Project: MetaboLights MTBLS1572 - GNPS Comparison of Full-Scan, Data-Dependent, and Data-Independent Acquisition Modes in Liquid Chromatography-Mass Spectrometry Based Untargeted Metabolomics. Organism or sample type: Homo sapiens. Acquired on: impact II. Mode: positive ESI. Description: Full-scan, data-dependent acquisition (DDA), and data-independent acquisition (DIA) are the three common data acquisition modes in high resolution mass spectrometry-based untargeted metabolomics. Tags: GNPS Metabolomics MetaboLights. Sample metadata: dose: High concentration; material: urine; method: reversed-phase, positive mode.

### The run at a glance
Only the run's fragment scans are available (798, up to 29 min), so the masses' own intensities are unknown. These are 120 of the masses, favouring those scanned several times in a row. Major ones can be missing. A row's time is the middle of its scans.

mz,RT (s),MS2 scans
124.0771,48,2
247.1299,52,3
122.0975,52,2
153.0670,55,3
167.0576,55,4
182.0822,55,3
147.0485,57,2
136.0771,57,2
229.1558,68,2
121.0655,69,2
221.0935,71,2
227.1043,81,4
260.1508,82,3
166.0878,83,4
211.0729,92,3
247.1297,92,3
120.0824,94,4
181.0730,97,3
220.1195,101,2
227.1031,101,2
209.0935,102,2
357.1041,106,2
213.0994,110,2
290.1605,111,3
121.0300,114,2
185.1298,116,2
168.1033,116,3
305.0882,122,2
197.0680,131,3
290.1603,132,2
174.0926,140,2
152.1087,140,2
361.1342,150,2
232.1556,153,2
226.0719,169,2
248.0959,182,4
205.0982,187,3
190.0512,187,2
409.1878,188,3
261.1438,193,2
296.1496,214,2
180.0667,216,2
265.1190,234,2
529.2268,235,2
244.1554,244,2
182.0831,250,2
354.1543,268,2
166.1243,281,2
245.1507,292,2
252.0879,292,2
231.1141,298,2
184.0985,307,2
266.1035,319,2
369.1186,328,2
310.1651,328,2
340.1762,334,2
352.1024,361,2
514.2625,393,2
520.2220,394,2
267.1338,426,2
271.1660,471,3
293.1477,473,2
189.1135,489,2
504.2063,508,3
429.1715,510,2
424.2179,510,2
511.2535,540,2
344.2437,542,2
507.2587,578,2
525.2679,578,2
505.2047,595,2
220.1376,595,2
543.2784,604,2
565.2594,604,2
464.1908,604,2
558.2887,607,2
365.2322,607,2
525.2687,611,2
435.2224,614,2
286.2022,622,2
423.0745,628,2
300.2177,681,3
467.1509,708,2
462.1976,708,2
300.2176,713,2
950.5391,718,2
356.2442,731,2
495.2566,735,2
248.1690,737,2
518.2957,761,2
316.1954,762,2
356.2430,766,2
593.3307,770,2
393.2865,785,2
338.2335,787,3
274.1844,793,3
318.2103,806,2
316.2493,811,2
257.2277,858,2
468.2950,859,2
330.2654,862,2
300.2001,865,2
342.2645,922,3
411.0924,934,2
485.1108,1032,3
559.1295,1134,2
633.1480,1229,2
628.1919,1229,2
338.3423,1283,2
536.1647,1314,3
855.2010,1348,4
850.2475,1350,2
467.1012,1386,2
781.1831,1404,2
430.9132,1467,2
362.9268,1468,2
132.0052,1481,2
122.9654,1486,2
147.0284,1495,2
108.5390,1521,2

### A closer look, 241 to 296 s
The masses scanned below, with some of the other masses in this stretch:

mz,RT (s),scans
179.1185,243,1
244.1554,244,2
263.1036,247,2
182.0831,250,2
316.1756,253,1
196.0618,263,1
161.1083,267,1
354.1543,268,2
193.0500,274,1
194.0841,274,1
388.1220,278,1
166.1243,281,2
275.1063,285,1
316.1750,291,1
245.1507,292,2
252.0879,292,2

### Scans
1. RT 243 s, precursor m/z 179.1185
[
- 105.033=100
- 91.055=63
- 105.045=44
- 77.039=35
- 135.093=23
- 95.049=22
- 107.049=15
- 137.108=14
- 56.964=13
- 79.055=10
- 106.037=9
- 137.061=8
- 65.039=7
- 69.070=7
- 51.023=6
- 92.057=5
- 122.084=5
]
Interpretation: Ion formula C10H15N2O+; adduct and structure open.
Assigned peaks: 137.108 = C8H13N2+; 135.093 = C8H11N2+; 107.049 = C7H7O+; 105.045 = C6H5N2+; 105.033 = C7H5O+; 95.049 = C6H7O+; 91.055 = C7H7+; 79.055 = C6H7+; 77.039 = C6H5+; 69.070 = C5H9+; 65.039 = C5H5+; 51.023 = C4H3+

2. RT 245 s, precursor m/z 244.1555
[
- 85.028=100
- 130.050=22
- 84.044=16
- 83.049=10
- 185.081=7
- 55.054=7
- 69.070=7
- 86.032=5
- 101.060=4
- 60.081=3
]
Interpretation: Lipid: CAR 5:1 (C12H21NO4, [M+H]+).
Assigned peaks: 185.081 = C9H13O4+; 130.050 = C5H8NO3+; 85.028 = C4H5O2+; 84.044 = C4H6NO+; 83.049 = C5H7O+; 69.070 = C5H9+; 55.054 = C4H7+

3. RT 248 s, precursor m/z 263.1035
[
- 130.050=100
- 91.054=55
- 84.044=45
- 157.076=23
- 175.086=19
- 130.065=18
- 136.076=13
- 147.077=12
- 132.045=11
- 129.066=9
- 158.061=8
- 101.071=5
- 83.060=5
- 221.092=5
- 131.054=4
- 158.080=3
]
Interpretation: Ion formula C13H15N2O4+; adduct and structure open. Likely class: Carboxylic acids and derivatives.
Assigned peaks: 221.092 = C11H13N2O3+; 175.086 = C10H11N2O+; 158.061 = C10H8NO+; 157.076 = C10H9N2+; 147.077 = C5H11N2O3+; 136.076 = C8H10NO+; 132.045 = C8H6NO+; 130.065 = C9H8N+; 130.050 = C5H8NO3+; 129.066 = C5H9N2O2+; 101.071 = C4H9N2O+; 91.054 = C7H7+; 84.044 = C4H6NO+; 83.060 = C4H7N2+

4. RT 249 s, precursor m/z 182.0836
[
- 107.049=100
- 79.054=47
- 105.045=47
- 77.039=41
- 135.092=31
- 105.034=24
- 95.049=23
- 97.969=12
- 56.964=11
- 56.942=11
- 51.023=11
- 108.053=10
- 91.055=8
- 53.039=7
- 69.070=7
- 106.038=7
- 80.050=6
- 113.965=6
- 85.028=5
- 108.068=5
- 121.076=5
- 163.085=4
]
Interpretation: Ion formula C9H12NO3+; adduct and structure open.
Assigned peaks: 107.049 = C7H7O+; 105.034 = C7H5O+; 95.049 = C6H7O+; 91.055 = C7H7+; 85.028 = C4H5O2+; 80.050 = C5H6N+; 79.054 = C6H7+; 77.039 = C6H5+; 69.070 = C5H9+; 53.039 = C4H5+; 51.023 = C4H3+

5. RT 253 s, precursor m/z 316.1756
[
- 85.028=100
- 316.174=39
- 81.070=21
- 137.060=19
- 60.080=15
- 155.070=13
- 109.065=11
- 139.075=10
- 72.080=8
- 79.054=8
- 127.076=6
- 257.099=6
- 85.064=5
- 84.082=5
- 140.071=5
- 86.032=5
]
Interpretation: CAR 8:2;O2, C15H25NO6, [M+H]+; acylcarnitine by its class-specific fragments.
Assigned peaks: 316.174 = C15H26NO6+ (precursor); 155.070 = C8H11O3+; 140.071 = C7H10NO2+; 139.075 = C8H11O2+; 137.060 = C8H9O2+; 127.076 = C7H11O2+; 109.065 = C7H9O+; 85.064 = C5H9O+; 85.028 = C4H5O2+; 84.082 = C5H10N+; 81.070 = C6H9+; 79.054 = C6H7+; 72.080 = C4H10N+; 60.080 = C3H10N+

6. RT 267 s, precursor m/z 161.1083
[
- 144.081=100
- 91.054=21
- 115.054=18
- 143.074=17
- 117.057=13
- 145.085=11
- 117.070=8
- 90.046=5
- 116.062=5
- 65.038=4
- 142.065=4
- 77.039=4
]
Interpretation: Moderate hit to Tryptamine, c1ccc2c(CCN)c[nH]c2c1; C10H12N2 as [M+H]+. The formula is firmer than the structure. The spectrum does not separate it from Anatabine (C1=CCC(c2cccnc2)NC1).
Assigned peaks: 144.081 = C10H10N+; 117.070 = C9H9+; 115.054 = C9H7+; 91.054 = C7H7+

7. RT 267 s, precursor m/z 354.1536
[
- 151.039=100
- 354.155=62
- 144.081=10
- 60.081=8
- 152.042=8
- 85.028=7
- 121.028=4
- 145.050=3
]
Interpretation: C17H24NO7+; most likely C17H23NO7 as [M+H]+. No structure assigned.
Structure candidates for C17H23NO7 [M+H]+, most likely first: COc1cc(C(=O)CC(=O)OC(CC(=O)[O-])C[N+](C)(C)C)ccc1O (in silico), p=19%; something else, p=81%
Assigned peaks: 354.155 = C17H24NO7+ (precursor); 151.039 = C8H7O3+; 144.081 = C10H10N+; 85.028 = C4H5O2+; 60.081 = C3H10N+

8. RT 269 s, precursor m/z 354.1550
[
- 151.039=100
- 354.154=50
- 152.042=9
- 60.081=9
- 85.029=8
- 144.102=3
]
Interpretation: Ion formula C17H24NO7+; adduct and structure open.
Assigned peaks: 354.154 = C17H24NO7+ (precursor); 151.039 = C8H7O3+; 85.029 = C4H5O2+; 60.081 = C3H10N+

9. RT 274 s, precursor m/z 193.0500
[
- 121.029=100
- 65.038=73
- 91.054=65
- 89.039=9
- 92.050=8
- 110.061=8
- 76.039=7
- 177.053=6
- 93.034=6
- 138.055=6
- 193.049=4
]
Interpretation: C10H9O4+; most likely C10H8O4 as [M+H]+. No structure assigned.
Structure candidates for C10H8O4 [M+H]+, most likely first: 4-oxo-2,3-dihydrochromene-2-carboxylic acid, O=C1CC(C(=O)O)Oc2ccccc21, p=12%; 3-methyl-1,4-benzodioxepine-2,5-dione, CC1OC(=O)c2ccccc2OC1=O, p=3%; something else, p=85%
Assigned peaks: 193.049 = C10H9O4+ (precursor); 121.029 = C7H5O2+; 93.034 = C6H5O+; 91.054 = C7H7+; 89.039 = C7H5+; 65.038 = C5H5+

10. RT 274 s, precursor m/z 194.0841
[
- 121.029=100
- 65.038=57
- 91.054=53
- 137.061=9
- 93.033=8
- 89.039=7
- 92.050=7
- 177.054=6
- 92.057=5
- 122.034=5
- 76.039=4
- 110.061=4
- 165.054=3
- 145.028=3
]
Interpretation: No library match. No formula scored well.

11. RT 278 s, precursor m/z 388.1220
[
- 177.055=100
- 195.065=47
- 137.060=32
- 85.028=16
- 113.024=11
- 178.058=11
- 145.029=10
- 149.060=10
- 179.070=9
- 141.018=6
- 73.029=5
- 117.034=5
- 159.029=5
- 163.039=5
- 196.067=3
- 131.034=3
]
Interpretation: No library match. Tentative formulas, best first: C20H19FNO6+, score 0.12. Fragments with one fitting formula: 113.024 C5H5O3+, 73.029 C3H5O2+.

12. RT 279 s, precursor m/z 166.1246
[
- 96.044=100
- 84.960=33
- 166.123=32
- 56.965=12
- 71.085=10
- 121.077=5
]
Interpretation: Best ion formula, uncertain: C10H16NO+. This scan alone may not settle the call.
Assigned peaks: 166.123 = C10H16NO+ (precursor); 96.044 = C5H6NO+; 71.085 = C5H11+

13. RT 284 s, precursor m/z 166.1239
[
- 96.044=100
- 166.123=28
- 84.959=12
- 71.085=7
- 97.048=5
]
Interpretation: Ion formula C10H16NO+; adduct and structure open.
Assigned peaks: 166.123 = C10H16NO+ (precursor); 96.044 = C5H6NO+; 71.085 = C5H11+

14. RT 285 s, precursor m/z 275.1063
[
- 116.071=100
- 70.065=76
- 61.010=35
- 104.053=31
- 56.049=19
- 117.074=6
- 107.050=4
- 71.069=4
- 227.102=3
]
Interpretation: C11H19N2O4S+; most likely C11H18N2O4S as [M+H]+. No structure assigned.
Structure candidates for C11H18N2O4S [M+H]+, most likely first: CSCCC(NC=O)C(=O)N1CCCC1C(=O)O (in silico), p=23%; something else, p=77%
Assigned peaks: 116.071 = C5H10NO2+; 107.050 = C7H7O+; 104.053 = C4H10NS+; 70.065 = C4H8N+; 61.010 = C2H5S+; 56.049 = C3H6N+

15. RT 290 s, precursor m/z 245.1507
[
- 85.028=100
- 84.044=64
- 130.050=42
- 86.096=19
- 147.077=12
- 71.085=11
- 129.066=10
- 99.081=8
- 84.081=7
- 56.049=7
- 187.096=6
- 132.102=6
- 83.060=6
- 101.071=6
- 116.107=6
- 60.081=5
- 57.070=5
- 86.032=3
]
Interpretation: Likely hexanoylglutamine, CCCCCC(=O)NC(CCC(N)=O)C(=O)O or a close isomer (C11H20N2O4, [M+H]+).
Structure candidates for C11H20N2O4 [M+H]+, most likely first: hexanoylglutamine, CCCCCC(=O)NC(CCC(N)=O)C(=O)O, p=42%; isocaproylglutamine, CC(C)CCC(=O)NC(CCC(N)=O)C(=O)O, p=3%; something else, p=55%
Assigned peaks: 187.096 = C9H15O4+; 147.077 = C5H11N2O3+; 132.102 = C6H14NO2+; 130.050 = C5H8NO3+; 129.066 = C5H9N2O2+; 116.107 = C6H14NO+; 101.071 = C4H9N2O+; 99.081 = C6H11O+; 86.096 = C5H12N+; 85.028 = C4H5O2+; 84.081 = C5H10N+; 84.044 = C4H6NO+; 83.060 = C4H7N2+; 71.085 = C5H11+; 60.081 = C3H10N+; 57.070 = C4H9+; 56.049 = C3H6N+

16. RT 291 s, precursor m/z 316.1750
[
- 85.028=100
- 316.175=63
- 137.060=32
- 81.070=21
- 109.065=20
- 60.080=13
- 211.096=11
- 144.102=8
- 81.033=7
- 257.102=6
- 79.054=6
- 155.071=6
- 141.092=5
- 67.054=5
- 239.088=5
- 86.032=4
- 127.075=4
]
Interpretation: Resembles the [M+H]+ spectrum of CAR 6:1;O2 (m/z 290.1598); the precursor differs by +C2H2. So [M+H]+ of C15H25NO6. Most simply C2H2 more (two carbons and a double bond), position undetermined. Treat the relationship as a lead only.
Assigned peaks: 316.175 = C15H26NO6+ (precursor); 155.071 = C8H11O3+; 144.102 = C7H14NO2+; 137.060 = C8H9O2+; 127.075 = C7H11O2+; 109.065 = C7H9O+; 85.028 = C4H5O2+; 81.070 = C6H9+; 60.080 = C3H10N+

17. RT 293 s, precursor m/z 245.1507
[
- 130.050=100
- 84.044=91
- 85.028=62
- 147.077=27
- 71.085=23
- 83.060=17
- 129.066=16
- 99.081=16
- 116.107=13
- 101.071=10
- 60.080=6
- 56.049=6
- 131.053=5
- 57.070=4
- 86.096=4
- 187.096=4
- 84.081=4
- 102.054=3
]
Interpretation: Likely hexanoylglutamine, CCCCCC(=O)NC(CCC(N)=O)C(=O)O (C11H20N2O4, [M+H]+).
Structure candidates for C11H20N2O4 [M+H]+, most likely first: hexanoylglutamine, CCCCCC(=O)NC(CCC(N)=O)C(=O)O, p=75%; something else, p=25%
Assigned peaks: 147.077 = C5H11N2O3+ (*NC(CCC(N)=O)C(=O)O); 130.050 = C5H8NO3+ (*C(CCC(N)=O)C(=O)O); 129.066 = C5H9N2O2+; 116.107 = C6H14NO+ (*NC(=O)CCCCC); 101.071 = C4H9N2O+; 99.081 = C6H11O+ (*C(=O)CCCCC); 85.028 = C4H5O2+; 84.044 = C4H6NO+; 83.060 = C4H7N2+; 71.085 = C5H11+ (*CCCCC); 60.080 = C3H10N+; 57.070 = C4H9+ (*CCCC); 56.049 = C3H6N+

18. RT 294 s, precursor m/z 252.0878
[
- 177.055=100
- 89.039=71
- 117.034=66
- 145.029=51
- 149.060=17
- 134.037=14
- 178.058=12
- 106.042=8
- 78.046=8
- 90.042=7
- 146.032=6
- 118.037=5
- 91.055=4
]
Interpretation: Ion formula C12H14NO5+; adduct and structure open.
Assigned peaks: 177.055 = C10H9O3+; 149.060 = C9H9O2+; 145.029 = C9H5O2+; 117.034 = C8H5O+; 91.055 = C7H7+; 89.039 = C7H5+

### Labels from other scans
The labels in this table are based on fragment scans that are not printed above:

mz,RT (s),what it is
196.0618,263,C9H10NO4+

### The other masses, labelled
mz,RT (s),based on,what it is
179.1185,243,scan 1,C10H15N2O+
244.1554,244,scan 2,"CAR 5:1, C12H21NO4 [M+H]+"
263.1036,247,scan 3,C13H15N2O4+
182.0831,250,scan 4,C9H12NO3+
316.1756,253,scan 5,"CAR 8:2;O2, C15H25NO6 [M+H]+"
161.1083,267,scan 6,"tentatively Tryptamine or an isomer, C10H12N2 [M+H]+"
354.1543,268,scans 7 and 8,probably C17H23NO7 [M+H]+
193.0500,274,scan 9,probably C10H8O4 [M+H]+
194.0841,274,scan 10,not assigned
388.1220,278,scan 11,not assigned
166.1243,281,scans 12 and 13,tentatively C10H16NO+
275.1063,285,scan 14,probably C11H18N2O4S [M+H]+
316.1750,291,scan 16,probably C15H25NO6 [M+H]+
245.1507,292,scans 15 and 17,"likely hexanoylglutamine or an isomer, C11H20N2O4 [M+H]+"
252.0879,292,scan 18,C12H14NO5+